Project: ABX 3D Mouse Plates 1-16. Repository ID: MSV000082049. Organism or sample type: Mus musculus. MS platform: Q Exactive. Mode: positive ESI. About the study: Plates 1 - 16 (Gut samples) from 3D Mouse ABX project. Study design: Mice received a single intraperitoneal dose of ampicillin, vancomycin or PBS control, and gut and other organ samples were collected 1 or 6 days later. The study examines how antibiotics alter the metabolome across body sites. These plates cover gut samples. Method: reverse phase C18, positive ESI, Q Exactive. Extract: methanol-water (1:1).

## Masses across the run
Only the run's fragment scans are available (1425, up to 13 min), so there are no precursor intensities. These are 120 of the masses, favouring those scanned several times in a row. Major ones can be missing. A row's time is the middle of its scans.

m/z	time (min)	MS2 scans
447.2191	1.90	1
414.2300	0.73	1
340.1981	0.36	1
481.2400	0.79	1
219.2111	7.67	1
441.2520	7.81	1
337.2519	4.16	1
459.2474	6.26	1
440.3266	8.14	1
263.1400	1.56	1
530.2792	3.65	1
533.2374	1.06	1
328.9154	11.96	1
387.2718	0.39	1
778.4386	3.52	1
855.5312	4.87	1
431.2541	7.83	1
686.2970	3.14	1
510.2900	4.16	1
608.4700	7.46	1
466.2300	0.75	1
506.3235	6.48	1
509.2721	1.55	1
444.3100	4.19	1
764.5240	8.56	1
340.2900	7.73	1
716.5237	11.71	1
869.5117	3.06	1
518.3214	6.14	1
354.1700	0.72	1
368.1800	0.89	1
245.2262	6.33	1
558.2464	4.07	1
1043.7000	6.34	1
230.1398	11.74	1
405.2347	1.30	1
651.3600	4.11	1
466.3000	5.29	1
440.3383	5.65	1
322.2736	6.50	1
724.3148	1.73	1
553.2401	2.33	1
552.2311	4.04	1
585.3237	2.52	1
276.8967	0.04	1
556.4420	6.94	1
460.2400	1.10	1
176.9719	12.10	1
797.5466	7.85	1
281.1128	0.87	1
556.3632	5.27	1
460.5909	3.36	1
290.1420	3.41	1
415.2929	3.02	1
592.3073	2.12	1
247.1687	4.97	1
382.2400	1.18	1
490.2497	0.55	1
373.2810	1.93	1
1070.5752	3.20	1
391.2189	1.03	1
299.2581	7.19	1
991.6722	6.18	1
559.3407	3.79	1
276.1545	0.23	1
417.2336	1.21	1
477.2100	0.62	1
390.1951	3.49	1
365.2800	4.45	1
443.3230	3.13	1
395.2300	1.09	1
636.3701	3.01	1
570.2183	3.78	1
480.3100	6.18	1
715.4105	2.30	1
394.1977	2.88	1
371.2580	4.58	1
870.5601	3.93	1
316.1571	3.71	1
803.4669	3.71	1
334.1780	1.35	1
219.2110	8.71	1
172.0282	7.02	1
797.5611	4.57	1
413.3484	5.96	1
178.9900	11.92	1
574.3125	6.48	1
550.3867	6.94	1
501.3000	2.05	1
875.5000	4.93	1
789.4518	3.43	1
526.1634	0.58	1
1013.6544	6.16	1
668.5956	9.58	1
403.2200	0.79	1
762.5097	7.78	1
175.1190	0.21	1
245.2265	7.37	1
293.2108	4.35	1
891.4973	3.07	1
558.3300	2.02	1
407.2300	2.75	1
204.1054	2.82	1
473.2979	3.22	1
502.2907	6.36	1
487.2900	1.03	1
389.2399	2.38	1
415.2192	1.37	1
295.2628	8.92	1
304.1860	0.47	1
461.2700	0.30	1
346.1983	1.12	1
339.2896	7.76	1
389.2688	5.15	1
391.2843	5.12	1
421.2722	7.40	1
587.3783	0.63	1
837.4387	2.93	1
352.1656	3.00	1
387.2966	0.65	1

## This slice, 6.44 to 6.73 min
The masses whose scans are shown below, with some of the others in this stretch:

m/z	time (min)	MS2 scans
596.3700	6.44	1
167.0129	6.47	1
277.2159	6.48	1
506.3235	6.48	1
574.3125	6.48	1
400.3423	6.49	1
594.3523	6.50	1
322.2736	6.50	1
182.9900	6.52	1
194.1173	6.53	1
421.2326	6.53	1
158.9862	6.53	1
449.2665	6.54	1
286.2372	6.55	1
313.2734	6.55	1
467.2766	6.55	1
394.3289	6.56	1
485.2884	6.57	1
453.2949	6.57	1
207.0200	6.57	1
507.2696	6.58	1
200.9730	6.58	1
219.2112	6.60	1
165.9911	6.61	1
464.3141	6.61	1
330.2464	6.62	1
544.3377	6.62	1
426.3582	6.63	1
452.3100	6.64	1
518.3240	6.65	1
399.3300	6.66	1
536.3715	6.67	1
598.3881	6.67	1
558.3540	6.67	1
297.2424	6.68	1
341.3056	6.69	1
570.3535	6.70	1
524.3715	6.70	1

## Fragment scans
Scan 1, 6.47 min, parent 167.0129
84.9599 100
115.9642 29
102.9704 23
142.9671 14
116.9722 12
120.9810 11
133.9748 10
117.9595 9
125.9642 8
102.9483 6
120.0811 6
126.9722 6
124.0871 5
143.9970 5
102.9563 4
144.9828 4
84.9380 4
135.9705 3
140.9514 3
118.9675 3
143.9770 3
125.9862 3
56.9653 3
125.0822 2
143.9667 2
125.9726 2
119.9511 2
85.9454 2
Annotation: Reads as inorganic or metal-containing ion. Confidence 0.80.

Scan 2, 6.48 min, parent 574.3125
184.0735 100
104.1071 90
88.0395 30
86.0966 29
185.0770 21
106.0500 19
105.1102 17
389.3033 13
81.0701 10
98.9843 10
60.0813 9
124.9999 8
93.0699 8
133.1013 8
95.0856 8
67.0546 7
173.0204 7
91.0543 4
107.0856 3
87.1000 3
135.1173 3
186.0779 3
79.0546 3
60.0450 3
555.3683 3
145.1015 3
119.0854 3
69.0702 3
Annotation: Likely the lipid LPS 22:4 (C28H48NO9P, [M+H]+). Confidence 0.72.
Peak formulas, by exact mass: 184.0735 C5H15NO4P+; 173.0204 C3H10O6P+; 133.1013 C10H13+; 124.9999 C2H6O4P+; 106.0500 C3H8NO3+; 104.1071 C5H14NO+; 98.9843 H4O4P+; 95.0856 C7H11+; 93.0699 C7H9+; 88.0395 C3H6NO2+; 86.0966 C5H12N+; 81.0701 C6H9+; 67.0546 C5H7+; 60.0813 C3H10N+

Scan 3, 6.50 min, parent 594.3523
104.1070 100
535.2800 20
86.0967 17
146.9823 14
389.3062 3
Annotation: Tentatively the lipid LPC 22:4 (C30H54NO7P, [M+Na]+). Confidence 0.62.
Peak formulas, by exact mass: 535.2800 C27H45NaO7P+ (C3H9N lost); 146.9823 C2H5NaO4P+; 104.1070 C5H14NO+; 86.0967 C5H12N+

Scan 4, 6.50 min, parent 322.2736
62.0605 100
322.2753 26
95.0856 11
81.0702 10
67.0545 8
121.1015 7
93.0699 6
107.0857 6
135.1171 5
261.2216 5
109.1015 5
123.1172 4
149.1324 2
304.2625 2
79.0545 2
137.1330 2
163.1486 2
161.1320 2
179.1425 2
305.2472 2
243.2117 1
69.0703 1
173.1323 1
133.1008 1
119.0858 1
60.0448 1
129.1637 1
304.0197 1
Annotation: Tentatively the lipid NAE 18:3 (C20H35NO2, [M+H]+). Confidence 0.97.
Peak formulas, by exact mass: 322.2753 precursor; 261.2216 C18H29O+ (C2H7NO lost); 135.1171 C10H15+; 123.1172 C9H15+; 121.1015 C9H13+; 109.1015 C8H13+; 107.0857 C8H11+; 95.0856 C7H11+; 93.0699 C7H9+; 81.0702 C6H9+; 67.0545 C5H7+; 62.0605 C2H8NO+

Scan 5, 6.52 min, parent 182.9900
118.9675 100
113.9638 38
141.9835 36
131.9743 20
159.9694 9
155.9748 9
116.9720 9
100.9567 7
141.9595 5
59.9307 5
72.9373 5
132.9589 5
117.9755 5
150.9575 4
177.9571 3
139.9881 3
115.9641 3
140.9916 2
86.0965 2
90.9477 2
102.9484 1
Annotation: Reads as inorganic or metal-containing ion. Confidence 0.80.

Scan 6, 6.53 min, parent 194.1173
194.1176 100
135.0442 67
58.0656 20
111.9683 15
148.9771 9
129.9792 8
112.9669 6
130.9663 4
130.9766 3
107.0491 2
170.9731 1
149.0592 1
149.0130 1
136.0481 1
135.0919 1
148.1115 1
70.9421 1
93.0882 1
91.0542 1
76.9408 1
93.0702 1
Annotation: Ion C11H16NO2+, likely [M]+ of C11H16NO2; structure open. Confidence 0.74.
Peak formulas, by exact mass: 194.1176 precursor; 135.0442 C8H7O2+ (C3H9N lost); 58.0656 C3H8N+
Possible structures for C11H16NO2 [M]+ (probability): (4-carboxyphenyl)methyl-trimethylazanium, C[N+](C)(C)Cc1ccc(C(=O)O)cc1, p=51%; other, p=49%

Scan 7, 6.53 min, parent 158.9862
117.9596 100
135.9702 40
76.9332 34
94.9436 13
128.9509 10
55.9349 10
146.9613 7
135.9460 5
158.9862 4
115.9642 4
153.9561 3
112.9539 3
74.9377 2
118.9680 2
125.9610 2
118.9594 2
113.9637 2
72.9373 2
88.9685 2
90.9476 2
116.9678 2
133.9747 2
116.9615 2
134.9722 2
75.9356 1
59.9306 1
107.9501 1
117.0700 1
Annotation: Reads as inorganic or metal-containing ion. Confidence 0.80.

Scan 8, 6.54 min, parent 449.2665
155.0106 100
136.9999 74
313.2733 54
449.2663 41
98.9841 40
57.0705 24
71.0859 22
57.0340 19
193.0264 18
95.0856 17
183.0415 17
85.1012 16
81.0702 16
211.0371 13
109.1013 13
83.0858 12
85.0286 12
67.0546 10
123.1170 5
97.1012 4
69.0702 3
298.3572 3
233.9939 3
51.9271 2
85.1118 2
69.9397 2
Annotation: Tentative composition C22H42O7P+. Another ion of the same compound would help confirm this. Confidence 0.70.
Peak formulas, by exact mass: 449.2663 precursor; 313.2733 C19H37O3+; 211.0371 C6H12O6P+; 193.0264 C6H10O5P+; 183.0415 C5H12O5P+; 155.0106 C3H8O5P+; 136.9999 C3H6O4P+; 123.1170 C9H15+; 109.1013 C8H13+; 98.9841 H4O4P+; 95.0856 C7H11+; 85.1012 C6H13+; 85.0286 C4H5O2+; 83.0858 C6H11+; 81.0702 C6H9+; 71.0859 C5H11+; 67.0546 C5H7+; 57.0705 C4H9+; 57.0340 C3H5O+

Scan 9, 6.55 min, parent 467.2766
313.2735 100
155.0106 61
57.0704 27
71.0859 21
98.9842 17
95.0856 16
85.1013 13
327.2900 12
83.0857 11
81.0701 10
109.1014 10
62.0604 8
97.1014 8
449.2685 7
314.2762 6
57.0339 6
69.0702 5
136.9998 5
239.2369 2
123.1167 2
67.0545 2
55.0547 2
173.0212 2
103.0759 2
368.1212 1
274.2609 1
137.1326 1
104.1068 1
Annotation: Tentative composition C22H44O8P+. Confidence 0.68. Likely class: Glycerophospholipids.
Peak formulas, by exact mass: 449.2685 C22H42O7P+ (H2O lost); 327.2900 C20H39O3+; 313.2735 C19H37O3+; 155.0106 C3H8O5P+; 136.9998 C3H6O4P+; 109.1014 C8H13+; 98.9842 H4O4P+; 97.1014 C7H13+; 95.0856 C7H11+; 85.1013 C6H13+; 83.0857 C6H11+; 81.0701 C6H9+; 71.0859 C5H11+; 69.0702 C5H9+; 57.0704 C4H9+; 57.0339 C3H5O+

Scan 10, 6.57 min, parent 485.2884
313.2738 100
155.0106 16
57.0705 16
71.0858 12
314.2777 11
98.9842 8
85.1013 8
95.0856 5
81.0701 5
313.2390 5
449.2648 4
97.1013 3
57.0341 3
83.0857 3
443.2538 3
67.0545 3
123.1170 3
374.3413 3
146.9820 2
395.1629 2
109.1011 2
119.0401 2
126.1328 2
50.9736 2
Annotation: Tentatively the lipid LPG 16:0 (C22H45O9P, [M+H]+). Confidence 0.68.
Peak formulas, by exact mass: 313.2738 C19H37O3+; 313.2390 C18H33O4+; 155.0106 C3H8O5P+; 98.9842 H4O4P+; 95.0856 C7H11+; 85.1013 C6H13+; 81.0701 C6H9+; 71.0858 C5H11+; 57.0705 C4H9+

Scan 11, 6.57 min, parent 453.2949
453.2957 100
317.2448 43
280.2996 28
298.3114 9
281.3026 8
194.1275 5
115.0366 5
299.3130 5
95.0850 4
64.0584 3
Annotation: Candidate ion formulas, none certain: C24H41N2O6+ 0.11. Small ions: 95.0850 C7H11+.

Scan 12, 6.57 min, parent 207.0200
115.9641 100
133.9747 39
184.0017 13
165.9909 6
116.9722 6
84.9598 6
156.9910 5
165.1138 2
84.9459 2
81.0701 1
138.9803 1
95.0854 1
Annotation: Reads as inorganic or metal-containing ion. This scan alone may not settle the call. Confidence 0.78.

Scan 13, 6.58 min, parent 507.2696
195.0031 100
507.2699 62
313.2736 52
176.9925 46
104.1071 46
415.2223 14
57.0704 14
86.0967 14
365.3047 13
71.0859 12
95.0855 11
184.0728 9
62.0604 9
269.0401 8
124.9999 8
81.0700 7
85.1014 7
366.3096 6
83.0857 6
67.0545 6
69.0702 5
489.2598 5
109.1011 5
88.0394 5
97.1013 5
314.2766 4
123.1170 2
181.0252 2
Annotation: Elutes with scan 10, and the two masses fit one molecule, C22H45O9P, as [M+H]+ there and [M+Na]+ here. From this scan alone: Small ions: 104.1071 C5H14NO+, 95.0855 C7H11+, 86.0967 C5H12N+, 85.1014 C6H13+, 83.0857 C6H11+, 81.0700 C6H9+, 71.0859 C5H11+, 69.0702 C5H9+, 67.0545 C5H7+, 62.0604 C2H8NO+, 57.0704 C4H9+. Commonly read as 104.1071 (choline), though other structures fit.

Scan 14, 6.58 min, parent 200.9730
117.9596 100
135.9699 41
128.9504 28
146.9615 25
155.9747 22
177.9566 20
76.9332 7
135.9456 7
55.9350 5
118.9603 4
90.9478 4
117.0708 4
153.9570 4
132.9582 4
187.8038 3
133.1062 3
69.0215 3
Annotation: Reads as inorganic or metal-containing ion. Confidence 0.80.

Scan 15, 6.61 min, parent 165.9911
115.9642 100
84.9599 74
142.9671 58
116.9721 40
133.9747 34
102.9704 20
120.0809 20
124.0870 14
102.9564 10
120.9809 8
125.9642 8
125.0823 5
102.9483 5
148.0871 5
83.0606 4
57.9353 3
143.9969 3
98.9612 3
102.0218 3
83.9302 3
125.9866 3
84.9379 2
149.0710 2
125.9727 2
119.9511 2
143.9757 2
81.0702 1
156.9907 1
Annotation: Reads as inorganic or metal-containing ion. Confidence 0.80.

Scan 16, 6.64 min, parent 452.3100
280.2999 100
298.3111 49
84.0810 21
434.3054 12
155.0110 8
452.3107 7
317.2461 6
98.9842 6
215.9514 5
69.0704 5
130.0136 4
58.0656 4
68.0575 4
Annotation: Small ions: 84.0810 C5H10N+, 69.0704 C5H9+. Commonly read as 84.0810 (lysine or pipecolate immonium), though other structures fit.

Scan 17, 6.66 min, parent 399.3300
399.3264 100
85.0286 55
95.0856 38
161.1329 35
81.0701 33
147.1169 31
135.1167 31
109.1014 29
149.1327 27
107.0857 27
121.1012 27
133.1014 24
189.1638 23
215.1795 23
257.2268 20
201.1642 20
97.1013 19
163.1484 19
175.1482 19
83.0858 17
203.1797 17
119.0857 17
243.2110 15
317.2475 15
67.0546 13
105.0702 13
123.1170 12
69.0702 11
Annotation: Candidate ion formulas, none certain: C24H47O2S+ 0.12. Small ions: 163.1484 C12H19+, 161.1329 C12H17+, 149.1327 C11H17+, 147.1169 C11H15+, 135.1167 C10H15+, 133.1014 C10H13+, 123.1170 C9H15+, 121.1012 C9H13+, 119.0857 C9H11+, 109.1014 C8H13+, 107.0857 C8H11+, 105.0702 C8H9+, 97.1013 C7H13+, 95.0856 C7H11+, 85.0286 C4H5O2+, 83.0858 C6H11+, 81.0701 C6H9+, 69.0702 C5H9+, 67.0546 C5H7+.

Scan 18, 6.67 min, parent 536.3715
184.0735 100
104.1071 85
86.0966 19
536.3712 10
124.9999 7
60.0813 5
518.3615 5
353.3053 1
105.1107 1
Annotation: lysophosphatidylcholine; LPC 19:1; C27H54NO7P; [M+H]+.
Peak formulas, by exact mass: 536.3712 precursor; 518.3615 C27H53NO6P+ (H2O lost); 184.0735 C5H15NO4P+; 124.9999 C2H6O4P+; 104.1071 C5H14NO+; 86.0966 C5H12N+; 60.0813 C3H10N+

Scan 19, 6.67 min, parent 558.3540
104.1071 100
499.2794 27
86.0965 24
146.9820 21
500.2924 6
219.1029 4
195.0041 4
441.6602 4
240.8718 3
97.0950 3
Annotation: Elutes with scan 18, and together they fit one molecule, C27H54NO7P, as [M+H]+ there and [M+Na]+ here. Tentatively the lipid LPC 19:1 (C27H54NO7P, [M+Na]+). Confidence 0.50.
Peak formulas, by exact mass: 499.2794 C24H45NaO7P+ (C3H9N lost); 195.0041 C3H9NaO6P+; 146.9820 C2H5NaO4P+; 104.1071 C5H14NO+; 86.0965 C5H12N+

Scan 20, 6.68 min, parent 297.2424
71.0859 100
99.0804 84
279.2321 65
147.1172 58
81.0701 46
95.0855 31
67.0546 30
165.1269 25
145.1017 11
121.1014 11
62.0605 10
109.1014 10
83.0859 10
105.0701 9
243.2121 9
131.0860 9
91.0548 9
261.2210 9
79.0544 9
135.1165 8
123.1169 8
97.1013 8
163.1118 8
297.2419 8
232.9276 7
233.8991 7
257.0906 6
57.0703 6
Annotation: Tentatively the lipid FA 18:2;O (C18H32O3, [M+H]+). Confidence 0.67.
Peak formulas, by exact mass: 297.2419 precursor; 279.2321 C18H31O2+ (H2O lost); 261.2210 C18H29O+ (2 H2O lost); 243.2121 C18H27+ (3 H2O lost); 165.1269 C11H17O+; 163.1118 C11H15O+; 147.1172 C11H15+; 145.1017 C11H13+; 135.1165 C10H15+; 131.0860 C10H11+; 123.1169 C9H15+; 121.1014 C9H13+; 109.1014 C8H13+; 105.0701 C8H9+; 99.0804 C6H11O+; 97.1013 C7H13+; 95.0855 C7H11+; 91.0548 C7H7+; 83.0859 C6H11+; 81.0701 C6H9+; 79.0544 C6H7+; 71.0859 C5H11+; 67.0546 C5H7+; 57.0703 C4H9+

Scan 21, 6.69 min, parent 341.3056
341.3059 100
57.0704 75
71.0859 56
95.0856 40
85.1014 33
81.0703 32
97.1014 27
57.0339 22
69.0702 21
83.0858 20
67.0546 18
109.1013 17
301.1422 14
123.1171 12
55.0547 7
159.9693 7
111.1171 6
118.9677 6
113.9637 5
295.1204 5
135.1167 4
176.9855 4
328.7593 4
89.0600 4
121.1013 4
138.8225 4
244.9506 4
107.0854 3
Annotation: Likely the lipid MG 18:0 (C21H42O4, [M+H-H2O]+). Confidence 0.80.
Peak formulas, by exact mass: 341.3059 precursor; 135.1167 C10H15+; 123.1171 C9H15+; 121.1013 C9H13+; 111.1171 C8H15+; 109.1013 C8H13+; 107.0854 C8H11+; 97.1014 C7H13+; 95.0856 C7H11+; 85.1014 C6H13+; 83.0858 C6H11+; 81.0703 C6H9+; 71.0859 C5H11+; 69.0702 C5H9+; 67.0546 C5H7+; 57.0704 C4H9+; 57.0339 C3H5O+; 55.0547 C4H7+

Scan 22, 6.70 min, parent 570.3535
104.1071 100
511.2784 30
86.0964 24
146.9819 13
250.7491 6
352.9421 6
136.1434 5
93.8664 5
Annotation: Tentatively the lipid LPC 20:2 (C28H54NO7P, [M+Na]+). Confidence 0.53.
Peak formulas, by exact mass: 511.2784 C25H45NaO7P+ (C3H9N lost); 146.9819 C2H5NaO4P+; 104.1071 C5H14NO+; 86.0964 C5H12N+

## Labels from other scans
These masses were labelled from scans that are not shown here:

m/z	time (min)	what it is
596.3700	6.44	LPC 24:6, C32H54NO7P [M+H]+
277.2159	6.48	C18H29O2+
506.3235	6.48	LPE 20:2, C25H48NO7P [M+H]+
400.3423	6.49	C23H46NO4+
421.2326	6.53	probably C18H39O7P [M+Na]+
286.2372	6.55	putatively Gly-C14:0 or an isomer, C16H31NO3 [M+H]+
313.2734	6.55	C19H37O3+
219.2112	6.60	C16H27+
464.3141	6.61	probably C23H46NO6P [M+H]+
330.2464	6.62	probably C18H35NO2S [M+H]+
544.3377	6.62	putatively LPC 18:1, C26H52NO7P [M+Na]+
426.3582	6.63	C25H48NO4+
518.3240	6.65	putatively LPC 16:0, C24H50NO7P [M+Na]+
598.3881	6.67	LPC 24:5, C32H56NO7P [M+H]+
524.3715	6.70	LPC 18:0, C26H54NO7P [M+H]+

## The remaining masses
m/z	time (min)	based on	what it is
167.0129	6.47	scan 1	probably an inorganic or metal-containing ion
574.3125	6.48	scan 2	likely LPS 22:4, C28H48NO9P [M+H]+
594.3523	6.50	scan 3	tentatively LPC 22:4, C30H54NO7P [M+Na]+
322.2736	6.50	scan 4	tentatively NAE 18:3, C20H35NO2 [M+H]+
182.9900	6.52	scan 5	probably an inorganic or metal-containing ion
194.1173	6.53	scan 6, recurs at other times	probably C11H16NO2 [M]+ (perhaps background, or a peak's tail)
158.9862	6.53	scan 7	probably an inorganic or metal-containing ion
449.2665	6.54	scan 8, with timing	probably [M+H-2H2O]+ of the molecule that gives 485.2884 (tentatively LPG 16:0)
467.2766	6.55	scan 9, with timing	probably [M+H-H2O]+ of the molecule that gives 485.2884 (tentatively LPG 16:0)
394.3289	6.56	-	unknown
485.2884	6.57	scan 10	tentatively LPG 16:0, C22H45O9P [M+H]+
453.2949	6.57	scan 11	unknown
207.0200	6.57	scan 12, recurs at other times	probably an inorganic or metal-containing ion (perhaps background, or a peak's tail)
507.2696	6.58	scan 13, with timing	probably [M+Na]+ of the molecule that gives 485.2884 (tentatively LPG 16:0)
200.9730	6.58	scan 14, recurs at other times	probably an inorganic or metal-containing ion (perhaps background, or a peak's tail)
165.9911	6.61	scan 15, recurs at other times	probably an inorganic or metal-containing ion (perhaps background, or a peak's tail)
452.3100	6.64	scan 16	unknown
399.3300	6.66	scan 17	unknown
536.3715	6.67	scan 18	LPC 19:1, C27H54NO7P [M+H]+
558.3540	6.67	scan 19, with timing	probably [M+Na]+ of the molecule that gives 536.3715 (LPC 19:1)
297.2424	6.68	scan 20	tentatively FA 18:2;O, C18H32O3 [M+H]+
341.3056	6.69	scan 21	likely MG 18:0, C21H42O4 [M+H-H2O]+
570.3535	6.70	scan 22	tentatively LPC 20:2, C28H54NO7P [M+Na]+

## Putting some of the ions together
- At 6.57 min, 4 masses probably come from one molecule, tentatively LPG 16:0 (C22H45O9P): 485.2884 [M+H]+, 507.2696 [M+Na]+, 467.2766 [M+H-H2O]+ and 449.2665 [M+H-2H2O]+.
- At 6.67 min, 2 masses probably come from one molecule, LPC 19:1 (C27H54NO7P): 536.3715 [M+H]+ and 558.3540 [M+Na]+.